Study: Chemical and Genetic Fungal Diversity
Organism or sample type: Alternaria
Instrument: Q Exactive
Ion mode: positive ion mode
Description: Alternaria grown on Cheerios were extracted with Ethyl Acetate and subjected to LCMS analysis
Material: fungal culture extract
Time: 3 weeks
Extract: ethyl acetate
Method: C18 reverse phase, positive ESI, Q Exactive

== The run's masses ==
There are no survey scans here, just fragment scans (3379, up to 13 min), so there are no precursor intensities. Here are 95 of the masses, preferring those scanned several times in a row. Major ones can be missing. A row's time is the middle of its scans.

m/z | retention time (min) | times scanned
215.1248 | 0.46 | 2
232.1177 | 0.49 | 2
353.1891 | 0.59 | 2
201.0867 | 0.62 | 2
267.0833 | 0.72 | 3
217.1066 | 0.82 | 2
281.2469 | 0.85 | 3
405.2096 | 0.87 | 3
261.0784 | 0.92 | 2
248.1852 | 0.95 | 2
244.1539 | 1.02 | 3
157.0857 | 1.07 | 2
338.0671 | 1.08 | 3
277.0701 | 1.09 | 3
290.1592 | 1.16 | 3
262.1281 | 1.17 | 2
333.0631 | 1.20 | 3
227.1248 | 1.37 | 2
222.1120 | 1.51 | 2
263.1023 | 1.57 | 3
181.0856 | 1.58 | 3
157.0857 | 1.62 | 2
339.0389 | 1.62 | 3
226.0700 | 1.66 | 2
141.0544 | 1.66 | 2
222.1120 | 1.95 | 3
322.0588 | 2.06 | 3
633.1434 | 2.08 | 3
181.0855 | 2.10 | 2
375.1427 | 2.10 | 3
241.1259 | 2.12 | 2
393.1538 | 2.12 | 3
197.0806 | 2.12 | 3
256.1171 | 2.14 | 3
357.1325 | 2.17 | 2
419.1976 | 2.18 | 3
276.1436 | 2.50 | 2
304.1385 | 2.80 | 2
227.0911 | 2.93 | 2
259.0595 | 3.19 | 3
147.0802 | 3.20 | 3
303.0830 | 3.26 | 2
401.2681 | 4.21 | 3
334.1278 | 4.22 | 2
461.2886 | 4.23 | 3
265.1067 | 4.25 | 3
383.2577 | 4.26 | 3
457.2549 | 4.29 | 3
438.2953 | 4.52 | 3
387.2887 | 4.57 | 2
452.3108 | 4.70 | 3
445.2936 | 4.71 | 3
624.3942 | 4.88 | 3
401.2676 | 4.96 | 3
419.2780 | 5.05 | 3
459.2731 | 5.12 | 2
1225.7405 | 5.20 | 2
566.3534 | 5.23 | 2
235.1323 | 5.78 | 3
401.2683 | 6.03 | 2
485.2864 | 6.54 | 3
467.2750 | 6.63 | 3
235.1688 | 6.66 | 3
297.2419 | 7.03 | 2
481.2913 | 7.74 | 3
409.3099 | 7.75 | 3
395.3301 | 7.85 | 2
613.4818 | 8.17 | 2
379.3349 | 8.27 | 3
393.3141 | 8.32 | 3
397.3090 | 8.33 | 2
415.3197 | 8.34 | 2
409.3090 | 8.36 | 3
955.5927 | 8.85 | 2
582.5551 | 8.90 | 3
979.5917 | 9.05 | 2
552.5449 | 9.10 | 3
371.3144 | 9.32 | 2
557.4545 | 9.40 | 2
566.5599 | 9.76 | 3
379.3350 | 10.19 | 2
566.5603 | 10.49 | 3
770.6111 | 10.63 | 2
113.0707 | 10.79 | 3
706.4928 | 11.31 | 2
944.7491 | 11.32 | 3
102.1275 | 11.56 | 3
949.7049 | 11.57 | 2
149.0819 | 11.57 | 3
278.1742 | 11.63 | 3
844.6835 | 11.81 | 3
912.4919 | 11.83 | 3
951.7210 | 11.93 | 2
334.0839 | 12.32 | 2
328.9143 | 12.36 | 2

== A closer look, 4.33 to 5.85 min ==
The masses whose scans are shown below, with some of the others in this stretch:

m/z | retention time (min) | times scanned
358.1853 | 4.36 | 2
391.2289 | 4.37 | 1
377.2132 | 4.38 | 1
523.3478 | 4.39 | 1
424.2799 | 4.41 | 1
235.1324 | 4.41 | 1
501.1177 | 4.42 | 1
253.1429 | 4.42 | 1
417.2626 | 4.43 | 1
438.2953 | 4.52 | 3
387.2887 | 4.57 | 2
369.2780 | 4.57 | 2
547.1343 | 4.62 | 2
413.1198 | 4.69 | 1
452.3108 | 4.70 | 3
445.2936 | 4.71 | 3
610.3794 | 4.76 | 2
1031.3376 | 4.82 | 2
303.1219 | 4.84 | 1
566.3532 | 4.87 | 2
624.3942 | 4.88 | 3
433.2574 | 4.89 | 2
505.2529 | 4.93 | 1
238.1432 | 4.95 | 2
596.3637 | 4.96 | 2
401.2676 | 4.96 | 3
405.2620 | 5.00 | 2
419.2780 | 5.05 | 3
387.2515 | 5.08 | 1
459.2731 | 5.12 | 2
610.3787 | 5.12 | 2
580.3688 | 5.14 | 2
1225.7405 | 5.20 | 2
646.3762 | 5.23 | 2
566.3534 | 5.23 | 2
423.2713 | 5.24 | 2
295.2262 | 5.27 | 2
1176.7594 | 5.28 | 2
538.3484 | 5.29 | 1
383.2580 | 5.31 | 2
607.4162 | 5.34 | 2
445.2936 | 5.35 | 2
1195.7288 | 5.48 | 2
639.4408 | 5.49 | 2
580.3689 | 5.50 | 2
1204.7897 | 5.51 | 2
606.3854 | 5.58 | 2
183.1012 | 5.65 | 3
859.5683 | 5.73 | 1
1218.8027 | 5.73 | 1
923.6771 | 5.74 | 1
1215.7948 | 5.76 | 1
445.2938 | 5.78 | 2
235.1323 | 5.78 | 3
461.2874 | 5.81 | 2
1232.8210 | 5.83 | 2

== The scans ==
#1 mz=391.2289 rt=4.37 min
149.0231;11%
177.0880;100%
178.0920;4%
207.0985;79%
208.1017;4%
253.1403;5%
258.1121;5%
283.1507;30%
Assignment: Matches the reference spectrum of Hexa(methoxymethyl)melamine. Formula C15H30N6O6, ion [M+H]+, structure COCN(COC)c1nc(N(COC)COC)nc(N(COC)COC)n1.
Assigned peaks: 207.0985: C8H11N6O+ | 177.0880: C7H9N6+

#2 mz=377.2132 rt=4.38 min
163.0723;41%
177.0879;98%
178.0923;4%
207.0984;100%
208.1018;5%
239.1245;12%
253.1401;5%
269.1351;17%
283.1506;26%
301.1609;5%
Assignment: C14H28N6O6, [M+H]+, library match (level 2). SMILES COCN(CO)c1nc(N(COC)COC)nc(N(COC)COC)n1.
Assigned peaks: 301.1609: C11H21N6O4+ (loss of C3H8O2) | 283.1506: C11H19N6O3+ | 207.0984: C8H11N6O+ | 177.0879: C7H9N6+ | 163.0723: C6H7N6+

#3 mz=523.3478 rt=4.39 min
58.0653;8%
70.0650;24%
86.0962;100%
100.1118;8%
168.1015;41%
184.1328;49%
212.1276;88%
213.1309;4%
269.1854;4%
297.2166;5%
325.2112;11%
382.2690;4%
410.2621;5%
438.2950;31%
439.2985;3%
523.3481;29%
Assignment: Ion C27H47N4O6+, likely [M+H]+ of C27H46N4O6; structure open. (p = 0.97). Class: Peptidomimetics.
Assigned peaks: 523.3481: C27H47N4O6+ precursor | 438.2950: C23H40N3O5+ (loss of C4H7NO) | 382.2690: C20H36N3O4+ | 325.2112: C17H29N2O4+ | 297.2166: C16H29N2O3+ | 212.1276: C11H18NO3+ | 184.1328: C10H18NO2+ | 168.1015: C9H14NO2+ | 100.1118: C6H14N+ | 86.0962: C5H12N+ | 70.0650: C4H8N+ | 58.0653: C3H8N+

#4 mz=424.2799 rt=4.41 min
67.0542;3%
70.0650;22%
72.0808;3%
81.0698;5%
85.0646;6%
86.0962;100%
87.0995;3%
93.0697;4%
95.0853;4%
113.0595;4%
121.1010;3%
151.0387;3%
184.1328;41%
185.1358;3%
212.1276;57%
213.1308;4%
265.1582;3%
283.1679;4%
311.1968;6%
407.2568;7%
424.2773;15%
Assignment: Ion C22H38N3O5+, likely [M+H]+ of C22H37N3O5; structure open. (p = 0.74).
Assigned peaks: 424.2773: C22H38N3O5+ precursor | 311.1968: C16H27N2O4+ | 283.1679: C19H23O2+ | 212.1276: C11H18NO3+ | 184.1328: C10H18NO2+ | 95.0853: C7H11+ | 93.0697: C7H9+ | 86.0962: C5H12N+ | 85.0646: C5H9O+ | 81.0698: C6H9+ | 70.0650: C4H8N+

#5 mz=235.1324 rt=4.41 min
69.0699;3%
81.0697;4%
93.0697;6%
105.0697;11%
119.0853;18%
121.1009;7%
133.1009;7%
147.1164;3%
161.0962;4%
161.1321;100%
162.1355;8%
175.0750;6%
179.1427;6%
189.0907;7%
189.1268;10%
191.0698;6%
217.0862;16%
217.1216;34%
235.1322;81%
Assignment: The ion is C14H19O3+. (p = 1.00).
Assigned peaks: 235.1322: C14H19O3+ precursor | 217.1216: C14H17O2+ (loss of H2O) | 191.0698: C11H11O3+ (loss of C3H8) | 189.1268: C13H17O+ (loss of CH2O2) | 189.0907: C12H13O2+ (loss of C2H6O) | 179.1427: C12H19O+ (loss of C2O2) | 175.0750: C11H11O2+ (loss of C3H8O) | 161.1321: C12H17+ (loss of C2H2O3) | 161.0962: C11H13O+ (loss of C3H6O2) | 133.1009: C10H13+ | 121.1009: C9H13+ | 119.0853: C9H11+ | 105.0697: C8H9+ | 93.0697: C7H9+ | 81.0697: C6H9+

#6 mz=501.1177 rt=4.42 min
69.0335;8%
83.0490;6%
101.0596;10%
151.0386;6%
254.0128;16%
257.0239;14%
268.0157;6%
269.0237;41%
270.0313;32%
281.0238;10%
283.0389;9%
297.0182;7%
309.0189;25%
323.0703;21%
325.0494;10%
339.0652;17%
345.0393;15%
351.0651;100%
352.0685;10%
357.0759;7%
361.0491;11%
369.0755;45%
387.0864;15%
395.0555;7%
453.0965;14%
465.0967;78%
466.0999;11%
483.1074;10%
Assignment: Level 4: C19H14F2N10O5 | [M+H]+.
Assigned peaks: 483.1074: C19H13F2N10O4+ (loss of H2O) | 465.0967: C19H11F2N10O3+ (loss of 2 H2O) | 453.0965: C18H11F2N10O3+ (loss of CH4O2) | 369.0755: C14H7F2N10O+ | 361.0491: C14H7F2N6O4+ | 339.0652: C13H5F2N10+ | 151.0386: C8H7O3+ | 101.0596: C5H9O2+ | 83.0490: C5H7O+ | 69.0335: C4H5O+

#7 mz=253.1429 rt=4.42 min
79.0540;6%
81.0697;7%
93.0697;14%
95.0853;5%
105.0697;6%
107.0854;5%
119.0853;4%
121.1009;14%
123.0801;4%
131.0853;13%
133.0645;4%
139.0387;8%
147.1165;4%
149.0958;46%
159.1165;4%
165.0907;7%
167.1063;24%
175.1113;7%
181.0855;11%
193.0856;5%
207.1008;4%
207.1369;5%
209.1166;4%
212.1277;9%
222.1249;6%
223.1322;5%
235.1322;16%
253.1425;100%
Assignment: Ion C14H21O4+, likely [M+H]+ of C14H20O4; structure open. (p = 0.99).
Candidates for C14H20O4 [M+H]+, with the chance of each: CCC(C=C(C)c1cc(OC)c(C)c(=O)o1)CO (10%) | none of these (90%)
Assigned peaks: 253.1425: C14H21O4+ precursor | 235.1322: C14H19O3+ (loss of H2O) | 223.1322: C13H19O3+ (loss of CH2O) | 222.1249: C13H18O3+• | 209.1166: C12H17O3+ (loss of C2H4O) | 207.1369: C13H19O2+ (loss of CH2O2) | 207.1008: C12H15O3+ (loss of C2H6O) | 193.0856: C11H13O3+ (loss of C3H8O) | 181.0855: C10H13O3+ (loss of C4H8O) | 175.1113: C12H15O+ (loss of C2H6O3) | 167.1063: C10H15O2+ (loss of C4H6O2) | 165.0907: C10H13O2+ (loss of C4H8O2) | 159.1165: C12H15+ (loss of C2H6O4) | 149.0958: C10H13O+ | 147.1165: C11H15+ | 139.0387: C7H7O3+ | 133.0645: C9H9O+ | 131.0853: C10H11+ | 123.0801: C8H11O+ | 121.1009: C9H13+ | 119.0853: C9H11+ | 107.0854: C8H11+ | 105.0697: C8H9+ | 95.0853: C7H11+ | 93.0697: C7H9+ | 81.0697: C6H9+ | 79.0540: C6H7+

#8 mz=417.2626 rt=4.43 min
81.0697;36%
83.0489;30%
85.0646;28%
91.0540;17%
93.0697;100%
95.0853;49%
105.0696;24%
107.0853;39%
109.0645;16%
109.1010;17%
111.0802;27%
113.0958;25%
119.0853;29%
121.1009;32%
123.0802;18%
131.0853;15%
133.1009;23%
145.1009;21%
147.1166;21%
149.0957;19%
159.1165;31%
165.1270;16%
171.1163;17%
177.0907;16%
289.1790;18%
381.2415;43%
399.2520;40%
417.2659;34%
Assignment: The ion is C25H37O5+. (p = 1.00).
Assigned peaks: 417.2659: C25H37O5+ precursor | 399.2520: C25H35O4+ (loss of H2O) | 381.2415: C25H33O3+ (loss of 2 H2O) | 289.1790: C18H25O3+ | 177.0907: C11H13O2+ | 171.1163: C13H15+ | 165.1270: C11H17O+ | 159.1165: C12H15+ | 149.0957: C10H13O+ | 147.1166: C11H15+ | 145.1009: C11H13+ | 133.1009: C10H13+ | 131.0853: C10H11+ | 123.0802: C8H11O+ | 121.1009: C9H13+ | 119.0853: C9H11+ | 113.0958: C7H13O+ | 111.0802: C7H11O+ | 109.1010: C8H13+ | 109.0645: C7H9O+ | 107.0853: C8H11+ | 105.0696: C8H9+ | 95.0853: C7H11+ | 93.0697: C7H9+ | 91.0540: C7H7+ | 85.0646: C5H9O+ | 83.0489: C5H7O+ | 81.0697: C6H9+

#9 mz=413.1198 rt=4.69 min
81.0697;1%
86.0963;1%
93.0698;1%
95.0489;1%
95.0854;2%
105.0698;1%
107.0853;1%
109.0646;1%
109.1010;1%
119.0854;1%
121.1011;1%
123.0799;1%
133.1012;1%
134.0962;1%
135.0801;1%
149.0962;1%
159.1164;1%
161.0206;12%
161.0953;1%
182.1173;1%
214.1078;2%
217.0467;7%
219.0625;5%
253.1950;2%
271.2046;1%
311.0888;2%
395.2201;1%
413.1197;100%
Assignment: Ion C20H22NaO8+, likely [M+Na]+ of C20H22O8; structure open. (p = 0.91).
Assigned peaks: 413.1197: C20H22NaO8+ precursor | 311.0888: C16H16NaO5+ | 219.0625: C10H12NaO4+ | 217.0467: C10H10NaO4+ | 161.0953: C11H13O+ | 161.0206: C7H6NaO3+ | 159.1164: C12H15+ | 149.0962: C10H13O+ | 135.0801: C9H11O+ | 133.1012: C10H13+ | 123.0799: C8H11O+ | 121.1011: C9H13+ | 119.0854: C9H11+ | 109.1010: C8H13+ | 109.0646: C7H9O+ | 107.0853: C8H11+ | 105.0698: C8H9+ | 95.0854: C7H11+ | 95.0489: C6H7O+ | 93.0698: C7H9+ | 81.0697: C6H9+

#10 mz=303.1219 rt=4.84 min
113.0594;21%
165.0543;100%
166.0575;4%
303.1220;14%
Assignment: Ion C17H19O5+, likely [M+H]+ of C17H18O5; structure open. (p = 0.83).
Assigned peaks: 303.1220: C17H19O5+ precursor | 165.0543: C9H9O3+ | 113.0594: C6H9O2+

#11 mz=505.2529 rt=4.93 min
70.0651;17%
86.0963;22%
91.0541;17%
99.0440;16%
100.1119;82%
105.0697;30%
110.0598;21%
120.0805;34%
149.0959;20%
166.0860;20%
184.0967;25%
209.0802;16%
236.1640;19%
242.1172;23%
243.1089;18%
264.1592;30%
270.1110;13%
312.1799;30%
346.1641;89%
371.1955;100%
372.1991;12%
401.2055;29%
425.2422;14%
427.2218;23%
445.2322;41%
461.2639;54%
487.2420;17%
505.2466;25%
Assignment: The ion is C26H37N2O8+. (p = 0.92).
Assigned peaks: 487.2420: C26H35N2O7+ (loss of H2O) | 461.2639: C25H37N2O6+ (loss of CO2) | 445.2322: C24H33N2O6+ (loss of C2H4O2) | 427.2218: C24H31N2O5+ (loss of C2H6O3) | 425.2422: C25H33N2O4+ (loss of CH4O4) | 401.2055: C22H29N2O5+ | 371.1955: C21H27N2O4+ | 346.1641: C19H24NO5+ | 312.1799: C16H26NO5+ | 270.1110: C16H16NO3+ | 264.1592: C15H22NO3+ | 243.1089: C11H17NO5+• | 242.1172: C15H16NO2+ | 236.1640: C14H22NO2+ | 209.0802: C11H13O4+ | 184.0967: C9H14NO3+ | 166.0860: C9H12NO2+ | 149.0959: C10H13O+ | 120.0805: C8H10N+ | 110.0598: C6H8NO+ | 105.0697: C8H9+ | 100.1119: C6H14N+ | 99.0440: C5H7O2+ | 91.0541: C7H7+ | 86.0963: C5H12N+ | 70.0651: C4H8N+

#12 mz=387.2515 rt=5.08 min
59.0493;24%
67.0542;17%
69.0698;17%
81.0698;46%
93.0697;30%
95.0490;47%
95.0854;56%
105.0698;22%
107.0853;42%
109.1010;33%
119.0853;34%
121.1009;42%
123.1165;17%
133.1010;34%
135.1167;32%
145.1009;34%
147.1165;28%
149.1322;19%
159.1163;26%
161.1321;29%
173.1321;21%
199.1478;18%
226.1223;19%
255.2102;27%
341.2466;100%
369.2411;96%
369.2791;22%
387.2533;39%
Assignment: The ion is C24H35O4+. (p = 0.96).
Assigned peaks: 387.2533: C24H35O4+ precursor | 369.2411: C24H33O3+ (loss of H2O) | 341.2466: C23H33O2+ (loss of CH2O2) | 255.2102: C19H27+ | 199.1478: C15H19+ | 173.1321: C13H17+ | 161.1321: C12H17+ | 159.1163: C12H15+ | 149.1322: C11H17+ | 147.1165: C11H15+ | 145.1009: C11H13+ | 135.1167: C10H15+ | 133.1010: C10H13+ | 123.1165: C9H15+ | 121.1009: C9H13+ | 119.0853: C9H11+ | 109.1010: C8H13+ | 107.0853: C8H11+ | 105.0698: C8H9+ | 95.0854: C7H11+ | 95.0490: C6H7O+ | 93.0697: C7H9+ | 81.0698: C6H9+ | 69.0698: C5H9+ | 67.0542: C5H7+ | 59.0493: C3H7O+

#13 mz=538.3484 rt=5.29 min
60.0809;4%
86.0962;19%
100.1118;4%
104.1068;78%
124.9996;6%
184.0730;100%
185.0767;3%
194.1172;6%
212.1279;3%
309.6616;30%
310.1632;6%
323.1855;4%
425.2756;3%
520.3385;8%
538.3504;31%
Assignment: Probably LPC 18:1;O, C26H52NO8P, as [M+H]+. (p = 0.89).
Assigned peaks: 538.3504: C26H53NO8P+ precursor | 520.3385: C26H51NO7P+ (loss of H2O) | 194.1172: C11H16NO2+ | 184.0730: C5H15NO4P+ | 124.9996: C2H6O4P+ | 104.1068: C5H14NO+ | 86.0962: C5H12N+ | 60.0809: C3H10N+

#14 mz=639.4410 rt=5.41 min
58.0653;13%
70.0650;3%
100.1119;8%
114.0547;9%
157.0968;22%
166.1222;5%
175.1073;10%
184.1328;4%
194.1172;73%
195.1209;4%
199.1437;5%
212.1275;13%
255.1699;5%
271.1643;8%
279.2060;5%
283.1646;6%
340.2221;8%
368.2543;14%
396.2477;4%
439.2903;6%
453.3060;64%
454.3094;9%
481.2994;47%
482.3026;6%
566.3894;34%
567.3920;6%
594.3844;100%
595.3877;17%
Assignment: Best ion formula, uncertain: C32H59N6O7+. (p = 0.63).
Assigned peaks: 594.3844: C30H52N5O7+ (loss of C2H7N) | 566.3894: C29H52N5O6+ (loss of C3H7NO) | 481.2994: C24H41N4O6+ | 453.3060: C23H41N4O5+ | 439.2903: C22H39N4O5+ | 396.2477: C20H34N3O5+ | 368.2543: C19H34N3O4+ | 340.2221: C17H30N3O4+ | 283.1646: C14H23N2O4+ | 279.2060: C16H27N2O2+ | 271.1643: C13H23N2O4+ | 255.1699: C13H23N2O3+ | 212.1275: C11H18NO3+ | 199.1437: C10H19N2O2+ | 194.1172: C11H16NO2+ | 184.1328: C10H18NO2+ | 175.1073: C7H15N2O3+ | 166.1222: C10H16NO+ | 157.0968: C7H13N2O2+ | 114.0547: C5H8NO2+ | 100.1119: C6H14N+ | 58.0653: C3H8N+

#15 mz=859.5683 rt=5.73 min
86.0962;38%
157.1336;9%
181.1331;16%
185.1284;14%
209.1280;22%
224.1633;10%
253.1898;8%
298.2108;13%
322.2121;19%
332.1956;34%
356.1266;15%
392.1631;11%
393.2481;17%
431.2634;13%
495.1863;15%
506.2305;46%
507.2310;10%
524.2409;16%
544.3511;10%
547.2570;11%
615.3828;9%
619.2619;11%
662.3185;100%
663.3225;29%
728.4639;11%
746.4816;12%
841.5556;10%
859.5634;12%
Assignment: By mass alone: 157.1336 C8H17N2O+, 86.0962 C5H12N+. Formula: undetermined. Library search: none.

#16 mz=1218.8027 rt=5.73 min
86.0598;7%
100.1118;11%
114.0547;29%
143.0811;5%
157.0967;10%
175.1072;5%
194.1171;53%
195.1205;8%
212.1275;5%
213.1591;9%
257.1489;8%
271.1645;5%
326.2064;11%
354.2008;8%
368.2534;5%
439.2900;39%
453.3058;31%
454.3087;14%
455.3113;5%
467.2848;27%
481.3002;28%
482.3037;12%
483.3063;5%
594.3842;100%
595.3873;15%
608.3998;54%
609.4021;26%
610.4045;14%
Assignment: By mass alone: 157.0967 C7H13N2O2+, 143.0811 C6H11N2O2+, 114.0547 C5H8NO2+, 100.1118 C6H14N+, 86.0598 C4H8NO+. Formula: undetermined. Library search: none.

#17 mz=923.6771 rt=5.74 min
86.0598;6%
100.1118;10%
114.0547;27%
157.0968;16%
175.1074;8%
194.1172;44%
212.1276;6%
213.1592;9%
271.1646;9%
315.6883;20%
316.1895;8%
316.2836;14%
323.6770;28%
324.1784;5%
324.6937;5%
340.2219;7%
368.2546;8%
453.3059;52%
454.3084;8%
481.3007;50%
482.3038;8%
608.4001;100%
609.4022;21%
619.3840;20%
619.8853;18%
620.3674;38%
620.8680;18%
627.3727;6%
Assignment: By mass alone: 157.0968 C7H13N2O2+, 114.0547 C5H8NO2+, 100.1118 C6H14N+, 86.0598 C4H8NO+. Formula: undetermined. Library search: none.

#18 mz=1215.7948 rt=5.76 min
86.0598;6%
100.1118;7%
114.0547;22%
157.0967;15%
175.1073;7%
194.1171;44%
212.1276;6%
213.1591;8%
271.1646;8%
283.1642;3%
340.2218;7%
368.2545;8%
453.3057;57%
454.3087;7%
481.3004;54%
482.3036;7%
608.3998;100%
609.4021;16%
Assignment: The ion is C62H107N10O14+. (p = 0.93).
Assigned peaks: 340.2218: C17H30N3O4+ | 271.1646: C13H23N2O4+ | 213.1591: C11H21N2O2+ | 212.1276: C11H18NO3+ | 194.1171: C11H16NO2+ | 175.1073: C7H15N2O3+ | 157.0967: C7H13N2O2+ | 114.0547: C5H8NO2+ | 100.1118: C6H14N+ | 86.0598: C4H8NO+

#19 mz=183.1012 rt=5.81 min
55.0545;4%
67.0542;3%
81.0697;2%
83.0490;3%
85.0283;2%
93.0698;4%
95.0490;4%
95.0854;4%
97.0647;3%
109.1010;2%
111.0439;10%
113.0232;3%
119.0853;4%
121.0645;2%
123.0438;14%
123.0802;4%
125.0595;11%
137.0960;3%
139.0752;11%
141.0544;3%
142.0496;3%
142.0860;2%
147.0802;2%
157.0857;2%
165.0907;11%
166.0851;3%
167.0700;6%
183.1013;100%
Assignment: Ion C10H15O3+, likely [M+H]+ of C10H14O3; structure open. (p = 0.85).
Assigned peaks: 183.1013: C10H15O3+ precursor | 167.0700: C9H11O3+ (loss of CH4) | 165.0907: C10H13O2+ (loss of H2O) | 157.0857: C8H13O3+ (loss of C2H2) | 147.0802: C10H11O+ (loss of 2 H2O) | 141.0544: C7H9O3+ (loss of C3H6) | 139.0752: C8H11O2+ (loss of C2H4O) | 137.0960: C9H13O+ (loss of CH2O2) | 125.0595: C7H9O2+ (loss of C3H6O) | 123.0802: C8H11O+ (loss of C2H4O2) | 123.0438: C7H7O2+ (loss of C3H8O) | 121.0645: C8H9O+ (loss of C2H6O2) | 119.0853: C9H11+ (loss of CH2O2 + H2O) | 113.0232: C5H5O3+ (loss of C5H10) | 111.0439: C6H7O2+ (loss of C4H8O) | 109.1010: C8H13+ (loss of C2H2O3) | 97.0647: C6H9O+ (loss of C4H6O2) | 95.0854: C7H11+ (loss of C3H4O3) | 95.0490: C6H7O+ (loss of C4H8O2) | 93.0698: C7H9+ (loss of C3H6O3) | 85.0283: C4H5O2+ (loss of C6H10O) | 83.0490: C5H7O+ | 81.0697: C6H9+ | 67.0542: C5H7+ | 55.0545: C4H7+

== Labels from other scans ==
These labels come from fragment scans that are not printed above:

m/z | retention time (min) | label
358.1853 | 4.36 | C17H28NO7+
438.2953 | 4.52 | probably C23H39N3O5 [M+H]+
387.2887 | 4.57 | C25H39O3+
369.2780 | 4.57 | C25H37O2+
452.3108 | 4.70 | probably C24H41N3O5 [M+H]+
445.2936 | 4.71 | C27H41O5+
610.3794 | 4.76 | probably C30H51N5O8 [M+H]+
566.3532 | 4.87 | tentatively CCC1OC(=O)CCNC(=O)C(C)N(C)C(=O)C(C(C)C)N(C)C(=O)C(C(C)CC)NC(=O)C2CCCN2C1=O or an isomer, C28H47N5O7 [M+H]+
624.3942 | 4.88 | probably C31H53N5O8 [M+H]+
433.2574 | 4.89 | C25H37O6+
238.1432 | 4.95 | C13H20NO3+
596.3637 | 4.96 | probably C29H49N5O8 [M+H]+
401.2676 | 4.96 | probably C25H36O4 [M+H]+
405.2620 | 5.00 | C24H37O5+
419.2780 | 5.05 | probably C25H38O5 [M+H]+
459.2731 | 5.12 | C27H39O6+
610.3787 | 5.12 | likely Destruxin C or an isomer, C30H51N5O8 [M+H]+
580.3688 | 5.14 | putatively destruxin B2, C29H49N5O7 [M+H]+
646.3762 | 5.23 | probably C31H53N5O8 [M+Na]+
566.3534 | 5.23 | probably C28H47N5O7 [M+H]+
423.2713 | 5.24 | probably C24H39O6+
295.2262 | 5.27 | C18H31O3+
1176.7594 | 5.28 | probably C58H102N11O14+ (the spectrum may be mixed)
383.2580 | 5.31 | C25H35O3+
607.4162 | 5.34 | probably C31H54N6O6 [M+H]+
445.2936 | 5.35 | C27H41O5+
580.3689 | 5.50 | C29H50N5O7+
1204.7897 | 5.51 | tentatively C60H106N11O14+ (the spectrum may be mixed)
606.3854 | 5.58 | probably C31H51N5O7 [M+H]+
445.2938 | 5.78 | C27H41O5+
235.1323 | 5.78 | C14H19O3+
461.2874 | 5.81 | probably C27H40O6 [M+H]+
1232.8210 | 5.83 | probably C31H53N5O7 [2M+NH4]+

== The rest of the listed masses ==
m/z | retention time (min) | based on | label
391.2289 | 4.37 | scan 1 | putatively Hexa(methoxymethyl)melamine, C15H30N6O6 [M+H]+, usually a lab contaminant
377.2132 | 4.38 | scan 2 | putatively COCN(CO)c1nc(N(COC)COC)nc(N(COC)COC)n1, C14H28N6O6 [M+H]+, usually a lab contaminant
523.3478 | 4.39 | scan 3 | probably C27H46N4O6 [M+H]+
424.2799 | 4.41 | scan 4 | probably C22H37N3O5 [M+H]+
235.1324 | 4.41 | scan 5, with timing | probably [M+H-H2O]+ of the molecule that gives 253.1429 (C14H20O4)
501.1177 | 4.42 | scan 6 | probably C19H14F2N10O5 [M+H]+
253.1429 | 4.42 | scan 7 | probably C14H20O4 [M+H]+
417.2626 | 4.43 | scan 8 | C25H37O5+
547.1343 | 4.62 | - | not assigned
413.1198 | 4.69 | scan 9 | probably C20H22O8 [M+Na]+
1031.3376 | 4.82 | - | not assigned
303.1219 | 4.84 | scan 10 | probably C17H18O5 [M+H]+
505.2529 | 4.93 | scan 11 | C26H37N2O8+
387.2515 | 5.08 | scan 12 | C24H35O4+
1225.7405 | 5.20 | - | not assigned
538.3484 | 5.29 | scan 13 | likely LPC 18:1;O, C26H52NO8P [M+H]+
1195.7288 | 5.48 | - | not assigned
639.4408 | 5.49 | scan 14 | tentatively C32H59N6O7+
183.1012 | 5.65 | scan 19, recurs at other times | probably C10H14O3 [M+H]+ (perhaps background, or a peak's tail)
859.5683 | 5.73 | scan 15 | not assigned
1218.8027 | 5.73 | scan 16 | not assigned
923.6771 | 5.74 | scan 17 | not assigned
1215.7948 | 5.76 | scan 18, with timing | probably [2M+H]+ of the molecule that gives 1232.8210 (C31H53N5O7)

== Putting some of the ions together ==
- At 4.42 min, 2 masses probably come from one molecule, C14H20O4: 253.1429 [M+H]+ and 235.1324 [M+H-H2O]+.
- At 5.83 min, 2 masses probably come from one molecule, C31H53N5O7: 1232.8210 [2M+NH4]+ and 1215.7948 [2M+H]+.